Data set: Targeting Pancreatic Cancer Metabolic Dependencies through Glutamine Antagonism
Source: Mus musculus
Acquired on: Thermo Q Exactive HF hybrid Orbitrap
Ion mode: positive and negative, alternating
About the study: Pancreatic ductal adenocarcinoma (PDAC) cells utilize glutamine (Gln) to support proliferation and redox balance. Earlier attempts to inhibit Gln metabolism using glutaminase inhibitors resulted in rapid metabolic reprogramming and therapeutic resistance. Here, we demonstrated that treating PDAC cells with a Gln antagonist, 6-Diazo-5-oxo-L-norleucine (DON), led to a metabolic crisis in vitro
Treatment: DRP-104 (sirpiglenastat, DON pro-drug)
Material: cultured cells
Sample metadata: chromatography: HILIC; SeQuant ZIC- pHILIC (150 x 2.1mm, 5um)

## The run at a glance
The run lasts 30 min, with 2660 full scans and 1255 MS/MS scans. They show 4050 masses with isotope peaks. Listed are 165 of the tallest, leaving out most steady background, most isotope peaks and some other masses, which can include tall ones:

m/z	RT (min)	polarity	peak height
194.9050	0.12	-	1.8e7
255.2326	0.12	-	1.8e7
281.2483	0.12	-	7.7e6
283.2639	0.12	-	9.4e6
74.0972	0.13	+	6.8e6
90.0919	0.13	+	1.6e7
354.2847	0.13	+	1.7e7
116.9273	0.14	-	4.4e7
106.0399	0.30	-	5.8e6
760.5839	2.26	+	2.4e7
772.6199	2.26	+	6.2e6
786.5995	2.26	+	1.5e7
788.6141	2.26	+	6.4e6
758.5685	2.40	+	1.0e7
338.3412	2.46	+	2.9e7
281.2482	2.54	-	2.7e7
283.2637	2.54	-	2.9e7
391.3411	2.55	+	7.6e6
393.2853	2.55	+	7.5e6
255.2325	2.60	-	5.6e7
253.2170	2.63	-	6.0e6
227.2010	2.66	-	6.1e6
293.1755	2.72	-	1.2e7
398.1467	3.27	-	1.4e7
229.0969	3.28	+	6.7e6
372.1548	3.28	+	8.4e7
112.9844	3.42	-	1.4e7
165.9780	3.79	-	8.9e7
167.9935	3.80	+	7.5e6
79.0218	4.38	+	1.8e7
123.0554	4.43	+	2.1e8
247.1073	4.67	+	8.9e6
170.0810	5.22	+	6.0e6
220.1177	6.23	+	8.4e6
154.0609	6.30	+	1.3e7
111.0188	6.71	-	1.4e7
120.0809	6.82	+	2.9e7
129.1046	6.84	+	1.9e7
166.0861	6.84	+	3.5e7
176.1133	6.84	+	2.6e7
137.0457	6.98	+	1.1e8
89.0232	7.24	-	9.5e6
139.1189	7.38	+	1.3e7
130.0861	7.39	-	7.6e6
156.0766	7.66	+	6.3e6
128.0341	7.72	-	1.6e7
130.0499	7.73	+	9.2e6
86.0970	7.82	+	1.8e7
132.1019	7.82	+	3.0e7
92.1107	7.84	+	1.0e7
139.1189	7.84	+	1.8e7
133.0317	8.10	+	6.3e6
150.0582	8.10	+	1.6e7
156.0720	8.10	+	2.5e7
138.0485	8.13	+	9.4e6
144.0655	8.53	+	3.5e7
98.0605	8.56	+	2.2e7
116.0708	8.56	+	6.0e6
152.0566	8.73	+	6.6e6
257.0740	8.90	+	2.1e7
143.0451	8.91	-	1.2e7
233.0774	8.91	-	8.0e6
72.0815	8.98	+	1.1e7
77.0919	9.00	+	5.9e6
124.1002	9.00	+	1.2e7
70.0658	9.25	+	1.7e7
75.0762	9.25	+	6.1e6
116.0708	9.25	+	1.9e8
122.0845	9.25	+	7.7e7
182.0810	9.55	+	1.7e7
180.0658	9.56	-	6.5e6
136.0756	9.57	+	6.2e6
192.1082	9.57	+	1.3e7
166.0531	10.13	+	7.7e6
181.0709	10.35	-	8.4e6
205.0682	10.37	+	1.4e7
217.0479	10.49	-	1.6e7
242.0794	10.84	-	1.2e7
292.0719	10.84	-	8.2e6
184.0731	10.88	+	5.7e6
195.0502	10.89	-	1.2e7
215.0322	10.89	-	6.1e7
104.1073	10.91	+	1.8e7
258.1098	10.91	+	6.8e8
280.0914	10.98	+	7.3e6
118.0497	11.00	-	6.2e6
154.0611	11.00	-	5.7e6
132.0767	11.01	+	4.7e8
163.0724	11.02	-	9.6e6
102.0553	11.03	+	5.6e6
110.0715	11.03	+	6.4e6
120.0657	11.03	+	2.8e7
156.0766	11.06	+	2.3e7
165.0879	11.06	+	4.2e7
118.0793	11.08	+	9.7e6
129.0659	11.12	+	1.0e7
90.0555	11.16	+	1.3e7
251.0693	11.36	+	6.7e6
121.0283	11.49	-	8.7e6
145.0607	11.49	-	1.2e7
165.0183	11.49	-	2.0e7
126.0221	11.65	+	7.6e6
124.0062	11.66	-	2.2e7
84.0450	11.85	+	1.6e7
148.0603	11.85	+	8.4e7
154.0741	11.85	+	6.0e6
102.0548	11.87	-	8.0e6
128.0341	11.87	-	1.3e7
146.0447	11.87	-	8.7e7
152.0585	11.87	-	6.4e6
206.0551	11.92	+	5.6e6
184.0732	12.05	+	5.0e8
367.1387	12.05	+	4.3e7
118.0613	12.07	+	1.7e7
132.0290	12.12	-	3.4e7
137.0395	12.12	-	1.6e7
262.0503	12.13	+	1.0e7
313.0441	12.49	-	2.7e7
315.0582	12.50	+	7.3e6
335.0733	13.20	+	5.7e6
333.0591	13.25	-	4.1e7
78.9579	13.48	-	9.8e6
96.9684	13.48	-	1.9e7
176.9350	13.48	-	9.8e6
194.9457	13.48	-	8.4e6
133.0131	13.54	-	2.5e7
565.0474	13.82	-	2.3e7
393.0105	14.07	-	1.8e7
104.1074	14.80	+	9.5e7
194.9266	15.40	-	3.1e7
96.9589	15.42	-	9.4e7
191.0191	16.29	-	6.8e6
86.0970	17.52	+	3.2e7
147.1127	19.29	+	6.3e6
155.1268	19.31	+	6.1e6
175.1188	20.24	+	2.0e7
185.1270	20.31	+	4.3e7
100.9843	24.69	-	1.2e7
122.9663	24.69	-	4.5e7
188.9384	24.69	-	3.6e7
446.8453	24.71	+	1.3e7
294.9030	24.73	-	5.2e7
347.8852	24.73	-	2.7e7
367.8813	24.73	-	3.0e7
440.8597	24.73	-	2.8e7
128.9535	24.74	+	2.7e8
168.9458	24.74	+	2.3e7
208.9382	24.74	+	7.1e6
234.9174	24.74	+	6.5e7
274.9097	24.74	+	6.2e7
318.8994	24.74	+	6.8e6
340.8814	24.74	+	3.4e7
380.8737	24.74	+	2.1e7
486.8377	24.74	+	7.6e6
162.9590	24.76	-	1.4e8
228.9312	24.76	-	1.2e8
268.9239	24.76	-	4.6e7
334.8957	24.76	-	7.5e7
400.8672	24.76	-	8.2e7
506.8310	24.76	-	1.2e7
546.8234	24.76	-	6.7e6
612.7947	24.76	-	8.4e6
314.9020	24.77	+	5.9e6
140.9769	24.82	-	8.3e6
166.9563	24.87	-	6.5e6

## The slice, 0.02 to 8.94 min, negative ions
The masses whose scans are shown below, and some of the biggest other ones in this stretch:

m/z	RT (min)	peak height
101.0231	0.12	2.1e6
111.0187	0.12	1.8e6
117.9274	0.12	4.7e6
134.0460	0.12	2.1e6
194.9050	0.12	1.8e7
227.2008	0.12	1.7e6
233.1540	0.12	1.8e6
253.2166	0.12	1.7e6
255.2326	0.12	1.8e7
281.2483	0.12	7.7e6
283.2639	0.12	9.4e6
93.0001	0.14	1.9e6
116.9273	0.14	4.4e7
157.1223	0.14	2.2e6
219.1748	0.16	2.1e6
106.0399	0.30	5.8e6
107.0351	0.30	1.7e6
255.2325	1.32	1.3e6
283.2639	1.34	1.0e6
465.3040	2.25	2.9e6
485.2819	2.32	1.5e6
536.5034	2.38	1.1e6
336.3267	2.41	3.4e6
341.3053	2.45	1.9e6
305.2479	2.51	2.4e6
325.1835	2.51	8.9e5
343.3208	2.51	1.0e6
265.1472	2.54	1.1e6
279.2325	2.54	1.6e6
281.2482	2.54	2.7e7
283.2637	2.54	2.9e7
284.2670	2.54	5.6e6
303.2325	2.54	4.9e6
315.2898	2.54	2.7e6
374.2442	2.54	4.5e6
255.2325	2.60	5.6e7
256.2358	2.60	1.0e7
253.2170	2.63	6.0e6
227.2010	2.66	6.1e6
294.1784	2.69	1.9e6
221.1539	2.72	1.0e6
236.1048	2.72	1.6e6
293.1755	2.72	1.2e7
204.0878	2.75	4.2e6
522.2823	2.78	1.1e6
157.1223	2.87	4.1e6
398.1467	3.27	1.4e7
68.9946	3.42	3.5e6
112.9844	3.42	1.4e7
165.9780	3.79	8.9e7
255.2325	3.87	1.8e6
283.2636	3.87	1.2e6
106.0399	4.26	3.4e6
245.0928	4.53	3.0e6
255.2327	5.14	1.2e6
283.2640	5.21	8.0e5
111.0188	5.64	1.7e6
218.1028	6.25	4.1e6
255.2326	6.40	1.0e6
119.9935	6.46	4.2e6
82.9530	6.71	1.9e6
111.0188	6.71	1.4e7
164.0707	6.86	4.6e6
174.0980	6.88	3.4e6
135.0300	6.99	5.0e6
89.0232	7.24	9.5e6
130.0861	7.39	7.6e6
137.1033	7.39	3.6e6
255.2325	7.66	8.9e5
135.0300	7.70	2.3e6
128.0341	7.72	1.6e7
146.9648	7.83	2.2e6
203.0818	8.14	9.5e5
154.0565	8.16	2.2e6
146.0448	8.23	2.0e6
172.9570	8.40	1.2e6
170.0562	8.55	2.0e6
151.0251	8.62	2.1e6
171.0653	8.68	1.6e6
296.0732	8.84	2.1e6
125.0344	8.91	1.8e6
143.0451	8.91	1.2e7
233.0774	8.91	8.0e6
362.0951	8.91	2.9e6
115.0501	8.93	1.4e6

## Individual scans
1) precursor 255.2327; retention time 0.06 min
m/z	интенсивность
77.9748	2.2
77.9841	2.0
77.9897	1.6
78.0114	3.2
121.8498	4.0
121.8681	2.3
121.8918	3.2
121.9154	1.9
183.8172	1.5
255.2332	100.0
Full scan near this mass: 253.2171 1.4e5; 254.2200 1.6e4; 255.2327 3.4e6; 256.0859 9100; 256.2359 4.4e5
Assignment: Ion formula probably C16H31O2-.

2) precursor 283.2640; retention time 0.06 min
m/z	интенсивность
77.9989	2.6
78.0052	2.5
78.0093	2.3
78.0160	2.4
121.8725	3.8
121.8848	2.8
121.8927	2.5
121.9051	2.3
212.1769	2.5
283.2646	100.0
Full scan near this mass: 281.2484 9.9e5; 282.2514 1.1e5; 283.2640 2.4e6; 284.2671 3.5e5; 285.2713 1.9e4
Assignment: Ion formula probably C18H35O2-.

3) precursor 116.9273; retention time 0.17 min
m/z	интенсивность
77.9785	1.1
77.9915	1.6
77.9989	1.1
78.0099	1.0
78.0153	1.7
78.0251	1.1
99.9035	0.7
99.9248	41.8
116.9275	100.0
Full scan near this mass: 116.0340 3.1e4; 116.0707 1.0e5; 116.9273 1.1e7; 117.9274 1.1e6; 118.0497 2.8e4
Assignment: Reads as inorganic or metal-containing ion. A better scan would help confirm this. (p = 0.78)

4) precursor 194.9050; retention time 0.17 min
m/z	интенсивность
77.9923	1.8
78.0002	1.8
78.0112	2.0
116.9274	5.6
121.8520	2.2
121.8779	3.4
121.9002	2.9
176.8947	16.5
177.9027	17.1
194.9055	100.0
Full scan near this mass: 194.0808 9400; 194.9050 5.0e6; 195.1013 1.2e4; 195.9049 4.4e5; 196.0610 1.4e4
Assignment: Reads as inorganic or metal-containing ion. (p = 0.80)

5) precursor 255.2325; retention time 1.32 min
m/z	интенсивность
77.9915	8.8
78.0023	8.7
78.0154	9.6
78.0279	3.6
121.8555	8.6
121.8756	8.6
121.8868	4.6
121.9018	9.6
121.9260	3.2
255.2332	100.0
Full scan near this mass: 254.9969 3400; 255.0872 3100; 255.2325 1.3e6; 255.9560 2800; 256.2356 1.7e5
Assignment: Ion C16H31O2-, likely [M-H]- of C16H32O2; structure open.

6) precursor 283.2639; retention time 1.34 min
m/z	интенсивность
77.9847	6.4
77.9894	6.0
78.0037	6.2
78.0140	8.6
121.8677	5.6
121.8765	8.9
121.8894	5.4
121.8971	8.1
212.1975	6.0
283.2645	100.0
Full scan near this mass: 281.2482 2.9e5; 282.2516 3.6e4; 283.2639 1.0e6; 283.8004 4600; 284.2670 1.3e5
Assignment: Ion formula probably C18H35O2-. A better scan would help confirm this.

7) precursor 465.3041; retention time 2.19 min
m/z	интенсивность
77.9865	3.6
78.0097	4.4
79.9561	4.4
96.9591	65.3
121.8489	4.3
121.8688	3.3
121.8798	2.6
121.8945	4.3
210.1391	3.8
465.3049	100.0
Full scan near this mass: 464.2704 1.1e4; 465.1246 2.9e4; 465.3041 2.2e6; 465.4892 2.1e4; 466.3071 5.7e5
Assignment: Ion formula probably C27H45O4S-.

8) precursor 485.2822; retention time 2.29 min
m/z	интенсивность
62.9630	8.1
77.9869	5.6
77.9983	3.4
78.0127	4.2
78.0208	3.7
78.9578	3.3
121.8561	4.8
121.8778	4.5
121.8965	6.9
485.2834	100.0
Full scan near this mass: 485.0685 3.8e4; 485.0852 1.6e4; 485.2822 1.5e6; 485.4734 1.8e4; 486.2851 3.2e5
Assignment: Ion formula probably C29H42O4P-.

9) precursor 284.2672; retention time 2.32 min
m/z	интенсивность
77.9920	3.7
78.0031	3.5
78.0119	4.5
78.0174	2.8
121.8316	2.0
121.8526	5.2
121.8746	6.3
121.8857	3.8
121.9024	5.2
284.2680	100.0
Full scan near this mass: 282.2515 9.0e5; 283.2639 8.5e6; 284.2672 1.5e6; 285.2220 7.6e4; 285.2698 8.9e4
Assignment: Ion formula probably C18H35O2-. What was isolated is the M+1 isotope of that ion.

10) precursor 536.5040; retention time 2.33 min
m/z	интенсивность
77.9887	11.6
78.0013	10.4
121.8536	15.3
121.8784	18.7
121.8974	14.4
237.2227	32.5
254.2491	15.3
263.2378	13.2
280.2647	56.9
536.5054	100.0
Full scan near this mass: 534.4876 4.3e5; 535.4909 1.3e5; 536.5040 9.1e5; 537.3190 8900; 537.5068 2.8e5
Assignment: Composition C34H66NO3-; not identified further. A better scan would help confirm this.

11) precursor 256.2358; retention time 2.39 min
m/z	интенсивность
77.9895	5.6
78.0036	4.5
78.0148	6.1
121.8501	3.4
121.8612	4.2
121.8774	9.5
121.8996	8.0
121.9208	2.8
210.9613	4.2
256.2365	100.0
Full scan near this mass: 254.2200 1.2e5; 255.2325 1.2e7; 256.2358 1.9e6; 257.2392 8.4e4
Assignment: Ion formula probably C16H31O2-. What was isolated is the M+1 isotope of that ion.

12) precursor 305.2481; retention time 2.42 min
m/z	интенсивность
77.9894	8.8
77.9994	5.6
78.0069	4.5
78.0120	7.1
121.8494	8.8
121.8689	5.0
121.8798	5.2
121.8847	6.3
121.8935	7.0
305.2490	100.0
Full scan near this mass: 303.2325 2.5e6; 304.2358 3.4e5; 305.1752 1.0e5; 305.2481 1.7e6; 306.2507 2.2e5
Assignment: Ion formula probably C20H33O2-.

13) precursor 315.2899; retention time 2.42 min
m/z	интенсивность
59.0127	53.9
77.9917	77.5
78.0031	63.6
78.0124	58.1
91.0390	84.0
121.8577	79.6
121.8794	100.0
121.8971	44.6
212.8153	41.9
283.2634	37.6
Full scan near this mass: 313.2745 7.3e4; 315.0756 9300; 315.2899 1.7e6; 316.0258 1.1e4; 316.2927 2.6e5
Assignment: Composition C19H39O3-; not identified further. A better scan would help confirm this. Some main peaks are unassigned, so the spectrum may be mixed.

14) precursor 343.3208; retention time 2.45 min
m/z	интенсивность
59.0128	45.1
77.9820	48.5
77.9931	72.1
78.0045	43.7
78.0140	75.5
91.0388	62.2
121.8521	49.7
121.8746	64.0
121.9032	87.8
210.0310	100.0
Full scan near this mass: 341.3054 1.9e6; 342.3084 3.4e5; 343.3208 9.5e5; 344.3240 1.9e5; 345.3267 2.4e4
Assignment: Ion formula probably C21H43O3-. Some main peaks are unassigned, so the spectrum may be mixed.

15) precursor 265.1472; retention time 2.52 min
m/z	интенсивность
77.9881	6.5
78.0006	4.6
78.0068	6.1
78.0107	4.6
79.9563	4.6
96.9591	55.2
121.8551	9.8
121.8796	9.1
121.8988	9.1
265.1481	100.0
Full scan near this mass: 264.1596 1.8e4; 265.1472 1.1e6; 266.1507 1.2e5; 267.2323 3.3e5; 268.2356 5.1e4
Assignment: Composition C12H25O4S-; not identified further. A better scan would help confirm this.

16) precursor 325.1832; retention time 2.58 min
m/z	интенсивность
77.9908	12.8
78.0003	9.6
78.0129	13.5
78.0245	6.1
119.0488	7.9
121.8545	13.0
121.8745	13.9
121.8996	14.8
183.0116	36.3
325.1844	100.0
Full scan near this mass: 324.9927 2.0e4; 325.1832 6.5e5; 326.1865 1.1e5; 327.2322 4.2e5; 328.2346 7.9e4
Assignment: Ion formula probably C18H29O3S-. The call may need more than this one scan.

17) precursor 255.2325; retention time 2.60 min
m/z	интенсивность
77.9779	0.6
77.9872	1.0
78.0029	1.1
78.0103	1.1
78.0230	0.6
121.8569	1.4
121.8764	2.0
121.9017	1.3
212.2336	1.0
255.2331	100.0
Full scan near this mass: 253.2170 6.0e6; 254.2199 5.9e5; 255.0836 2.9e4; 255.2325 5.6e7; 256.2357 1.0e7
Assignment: Ion formula probably C16H31O2-.

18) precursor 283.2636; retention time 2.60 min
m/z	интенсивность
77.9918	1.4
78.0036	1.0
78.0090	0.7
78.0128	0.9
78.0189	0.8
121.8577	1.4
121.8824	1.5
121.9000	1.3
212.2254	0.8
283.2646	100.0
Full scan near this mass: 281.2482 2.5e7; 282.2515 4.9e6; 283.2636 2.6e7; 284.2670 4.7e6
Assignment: Ion formula probably C18H35O2-.

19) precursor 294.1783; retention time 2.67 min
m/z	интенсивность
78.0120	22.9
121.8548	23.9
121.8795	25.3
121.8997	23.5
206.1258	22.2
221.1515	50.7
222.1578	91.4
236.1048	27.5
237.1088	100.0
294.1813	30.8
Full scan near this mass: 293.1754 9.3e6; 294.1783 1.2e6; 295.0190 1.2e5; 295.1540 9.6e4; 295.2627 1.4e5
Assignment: Composition C17H25O4-; not identified further. What was isolated is the M+1 isotope of that ion.

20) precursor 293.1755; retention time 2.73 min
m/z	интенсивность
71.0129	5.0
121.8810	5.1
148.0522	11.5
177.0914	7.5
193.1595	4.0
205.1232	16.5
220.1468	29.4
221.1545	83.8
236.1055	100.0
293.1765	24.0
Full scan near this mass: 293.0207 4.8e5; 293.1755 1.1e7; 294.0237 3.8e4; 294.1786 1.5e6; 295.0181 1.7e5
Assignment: Composition C17H25O4-; not identified further. A better scan would help confirm this.

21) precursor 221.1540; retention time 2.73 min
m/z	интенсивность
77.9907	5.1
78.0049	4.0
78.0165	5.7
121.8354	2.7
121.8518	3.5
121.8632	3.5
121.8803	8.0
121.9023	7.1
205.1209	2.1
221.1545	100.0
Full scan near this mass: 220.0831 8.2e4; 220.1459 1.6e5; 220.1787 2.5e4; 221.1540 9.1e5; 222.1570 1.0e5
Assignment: Composition C14H21O2-; not identified further. May be an in-source fragment.

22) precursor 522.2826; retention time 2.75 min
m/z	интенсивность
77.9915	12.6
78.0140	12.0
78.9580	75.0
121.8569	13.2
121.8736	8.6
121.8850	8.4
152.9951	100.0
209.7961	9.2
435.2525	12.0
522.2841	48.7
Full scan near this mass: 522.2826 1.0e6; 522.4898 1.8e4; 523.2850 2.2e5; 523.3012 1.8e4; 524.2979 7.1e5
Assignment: Composition C24H45NO9P-; not identified further.

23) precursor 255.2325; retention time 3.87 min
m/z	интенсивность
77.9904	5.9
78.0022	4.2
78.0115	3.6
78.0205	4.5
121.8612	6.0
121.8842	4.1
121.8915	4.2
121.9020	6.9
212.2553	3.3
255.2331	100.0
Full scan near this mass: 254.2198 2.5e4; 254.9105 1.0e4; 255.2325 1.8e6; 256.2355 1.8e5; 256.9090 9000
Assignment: Ion formula probably C16H31O2-. A better scan would help confirm this.

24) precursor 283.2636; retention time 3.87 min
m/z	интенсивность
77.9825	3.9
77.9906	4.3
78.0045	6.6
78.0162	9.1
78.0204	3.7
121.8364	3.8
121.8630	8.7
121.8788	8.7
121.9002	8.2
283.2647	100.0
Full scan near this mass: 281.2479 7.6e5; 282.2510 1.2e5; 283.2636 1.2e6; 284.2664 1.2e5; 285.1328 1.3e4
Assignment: Ion formula probably C18H35O2-.

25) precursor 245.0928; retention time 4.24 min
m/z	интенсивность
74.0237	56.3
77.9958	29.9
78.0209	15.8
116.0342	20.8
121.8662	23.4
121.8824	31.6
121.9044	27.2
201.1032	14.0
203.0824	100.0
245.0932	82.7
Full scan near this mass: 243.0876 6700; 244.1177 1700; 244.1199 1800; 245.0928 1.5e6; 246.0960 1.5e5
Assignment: [M-H]- of C13H14N2O3; best candidate, uncertain: N-Acetyltryptophan, CC(=O)NC(Cc1c[nH]c2ccccc12)C(=O)O.

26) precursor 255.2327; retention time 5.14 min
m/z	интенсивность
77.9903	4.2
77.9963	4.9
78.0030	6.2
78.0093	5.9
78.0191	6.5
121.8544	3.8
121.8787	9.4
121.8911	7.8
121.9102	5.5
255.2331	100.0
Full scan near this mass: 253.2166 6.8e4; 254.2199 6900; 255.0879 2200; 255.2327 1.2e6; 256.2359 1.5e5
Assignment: Ion formula probably C16H31O2-.

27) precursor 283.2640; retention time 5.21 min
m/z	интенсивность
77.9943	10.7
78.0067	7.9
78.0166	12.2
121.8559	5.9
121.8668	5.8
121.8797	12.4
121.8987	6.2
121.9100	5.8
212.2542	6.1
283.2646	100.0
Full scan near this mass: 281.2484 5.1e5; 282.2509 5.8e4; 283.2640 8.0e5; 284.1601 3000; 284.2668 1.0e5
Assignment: Ion formula probably C18H35O2-.

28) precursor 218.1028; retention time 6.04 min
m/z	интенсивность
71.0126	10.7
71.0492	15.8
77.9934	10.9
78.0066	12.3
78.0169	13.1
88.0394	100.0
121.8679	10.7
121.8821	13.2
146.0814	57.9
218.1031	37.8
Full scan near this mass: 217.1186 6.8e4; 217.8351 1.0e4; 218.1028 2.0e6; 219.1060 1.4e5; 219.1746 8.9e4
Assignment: Best structure, with high confidence: pantothenic acid, CC(C)(CO)C(O)C(=O)NCCC(=O)O (C9H17NO5, [M-H]-).

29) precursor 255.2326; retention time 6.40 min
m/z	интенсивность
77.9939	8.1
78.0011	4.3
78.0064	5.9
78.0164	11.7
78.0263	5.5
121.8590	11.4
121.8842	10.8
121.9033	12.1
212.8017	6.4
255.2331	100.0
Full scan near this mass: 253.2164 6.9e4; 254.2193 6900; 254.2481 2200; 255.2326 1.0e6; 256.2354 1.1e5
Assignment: Ion C16H31O2-, likely [M-H]- of C16H32O2; structure open.

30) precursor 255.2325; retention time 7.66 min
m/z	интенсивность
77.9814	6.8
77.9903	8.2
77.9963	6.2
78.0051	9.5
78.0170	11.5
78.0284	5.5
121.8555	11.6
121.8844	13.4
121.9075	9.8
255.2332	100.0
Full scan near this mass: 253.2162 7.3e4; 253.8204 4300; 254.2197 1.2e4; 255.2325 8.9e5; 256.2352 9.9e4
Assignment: Ion C16H31O2-, likely [M-H]- of C16H32O2; structure open.

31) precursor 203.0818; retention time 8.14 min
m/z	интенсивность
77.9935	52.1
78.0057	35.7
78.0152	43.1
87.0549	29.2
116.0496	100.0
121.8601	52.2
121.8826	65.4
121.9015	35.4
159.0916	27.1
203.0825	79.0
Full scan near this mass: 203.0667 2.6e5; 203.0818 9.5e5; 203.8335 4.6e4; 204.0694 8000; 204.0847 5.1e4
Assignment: Ion formula probably C11H11N2O2-. Some main peaks are unassigned, so the spectrum may be mixed.

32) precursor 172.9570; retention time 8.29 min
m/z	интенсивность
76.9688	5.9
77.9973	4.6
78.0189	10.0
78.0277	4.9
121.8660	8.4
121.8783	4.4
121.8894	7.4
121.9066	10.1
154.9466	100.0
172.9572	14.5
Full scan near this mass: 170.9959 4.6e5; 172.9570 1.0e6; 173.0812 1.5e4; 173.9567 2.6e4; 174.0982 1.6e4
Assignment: Reads as inorganic or metal-containing ion. A better scan would help confirm this. (p = 0.78)

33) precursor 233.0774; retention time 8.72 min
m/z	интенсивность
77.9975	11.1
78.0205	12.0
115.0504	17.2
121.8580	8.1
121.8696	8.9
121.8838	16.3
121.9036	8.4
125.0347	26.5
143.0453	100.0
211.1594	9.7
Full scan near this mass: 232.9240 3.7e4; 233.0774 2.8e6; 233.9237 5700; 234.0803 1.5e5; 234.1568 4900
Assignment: Ion formula probably C8H13N2O6-. The call may need more than this one scan.

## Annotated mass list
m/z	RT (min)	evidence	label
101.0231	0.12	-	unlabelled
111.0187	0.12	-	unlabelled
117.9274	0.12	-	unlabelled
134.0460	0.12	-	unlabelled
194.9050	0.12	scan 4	probably an inorganic or metal-containing ion
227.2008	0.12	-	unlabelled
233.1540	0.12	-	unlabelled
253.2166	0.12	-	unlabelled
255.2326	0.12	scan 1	tentatively C16H31O2-
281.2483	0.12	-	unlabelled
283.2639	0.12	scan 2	tentatively C18H35O2-
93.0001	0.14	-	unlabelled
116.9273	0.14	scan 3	probably an inorganic or metal-containing ion
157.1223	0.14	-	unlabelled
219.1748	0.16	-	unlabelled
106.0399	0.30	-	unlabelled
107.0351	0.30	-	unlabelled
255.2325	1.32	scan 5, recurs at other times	probably C16H32O2 [M-H]- (perhaps background, or a peak's tail)
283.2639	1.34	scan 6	tentatively C18H35O2-
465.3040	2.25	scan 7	tentatively C27H45O4S-
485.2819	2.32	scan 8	tentatively C29H42O4P-
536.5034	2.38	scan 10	probably C34H66NO3-
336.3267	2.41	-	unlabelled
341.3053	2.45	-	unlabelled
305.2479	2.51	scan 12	tentatively C20H33O2-
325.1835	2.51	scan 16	tentatively C18H29O3S-
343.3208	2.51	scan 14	tentatively C21H43O3- (the spectrum may be mixed)
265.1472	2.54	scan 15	probably C12H25O4S-
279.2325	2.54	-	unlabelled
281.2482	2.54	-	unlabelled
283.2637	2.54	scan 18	tentatively C18H35O2-
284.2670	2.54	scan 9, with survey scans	probably an isotope peak of 283.2637
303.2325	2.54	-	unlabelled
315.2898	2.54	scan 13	probably C19H39O3- (the spectrum may be mixed)
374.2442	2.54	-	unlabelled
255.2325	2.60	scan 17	tentatively C16H31O2-
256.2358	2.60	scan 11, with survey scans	probably an isotope peak of 255.2325
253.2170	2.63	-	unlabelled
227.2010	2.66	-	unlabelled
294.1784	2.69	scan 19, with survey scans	probably an isotope peak of 293.1755
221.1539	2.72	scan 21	probably C14H21O2-
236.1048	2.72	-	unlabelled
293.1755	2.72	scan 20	probably C17H25O4-
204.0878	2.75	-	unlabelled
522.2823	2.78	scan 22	probably C24H45NO9P-
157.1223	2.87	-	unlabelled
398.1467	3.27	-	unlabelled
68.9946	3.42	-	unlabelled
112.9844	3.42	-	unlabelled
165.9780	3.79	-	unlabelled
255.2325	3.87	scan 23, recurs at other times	tentatively C16H31O2- (perhaps background, or a peak's tail)
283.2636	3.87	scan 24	tentatively C18H35O2-
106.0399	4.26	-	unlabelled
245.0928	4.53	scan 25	tentatively N-Acetyltryptophan, C13H14N2O3 [M-H]-
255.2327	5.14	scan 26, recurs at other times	tentatively C16H31O2- (perhaps background, or a peak's tail)
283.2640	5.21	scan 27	tentatively C18H35O2-
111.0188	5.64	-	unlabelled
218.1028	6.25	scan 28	likely pantothenic acid, C9H17NO5 [M-H]-
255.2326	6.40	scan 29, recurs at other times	probably C16H32O2 [M-H]- (perhaps background, or a peak's tail)
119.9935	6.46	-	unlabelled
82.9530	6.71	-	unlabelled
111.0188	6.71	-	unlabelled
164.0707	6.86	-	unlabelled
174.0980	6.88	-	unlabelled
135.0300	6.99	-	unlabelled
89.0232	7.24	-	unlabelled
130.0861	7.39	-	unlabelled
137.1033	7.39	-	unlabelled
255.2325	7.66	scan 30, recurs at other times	probably C16H32O2 [M-H]- (perhaps background, or a peak's tail)
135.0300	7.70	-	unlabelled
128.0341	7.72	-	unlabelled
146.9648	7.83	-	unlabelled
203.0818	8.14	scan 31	tentatively C11H11N2O2- (the spectrum may be mixed)
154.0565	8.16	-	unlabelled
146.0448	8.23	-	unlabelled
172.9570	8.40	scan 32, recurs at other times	probably an inorganic or metal-containing ion (perhaps background, or a peak's tail)
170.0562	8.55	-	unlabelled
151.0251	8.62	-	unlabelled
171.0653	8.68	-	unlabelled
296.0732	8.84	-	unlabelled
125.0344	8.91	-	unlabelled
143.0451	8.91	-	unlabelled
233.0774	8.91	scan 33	tentatively C8H13N2O6-
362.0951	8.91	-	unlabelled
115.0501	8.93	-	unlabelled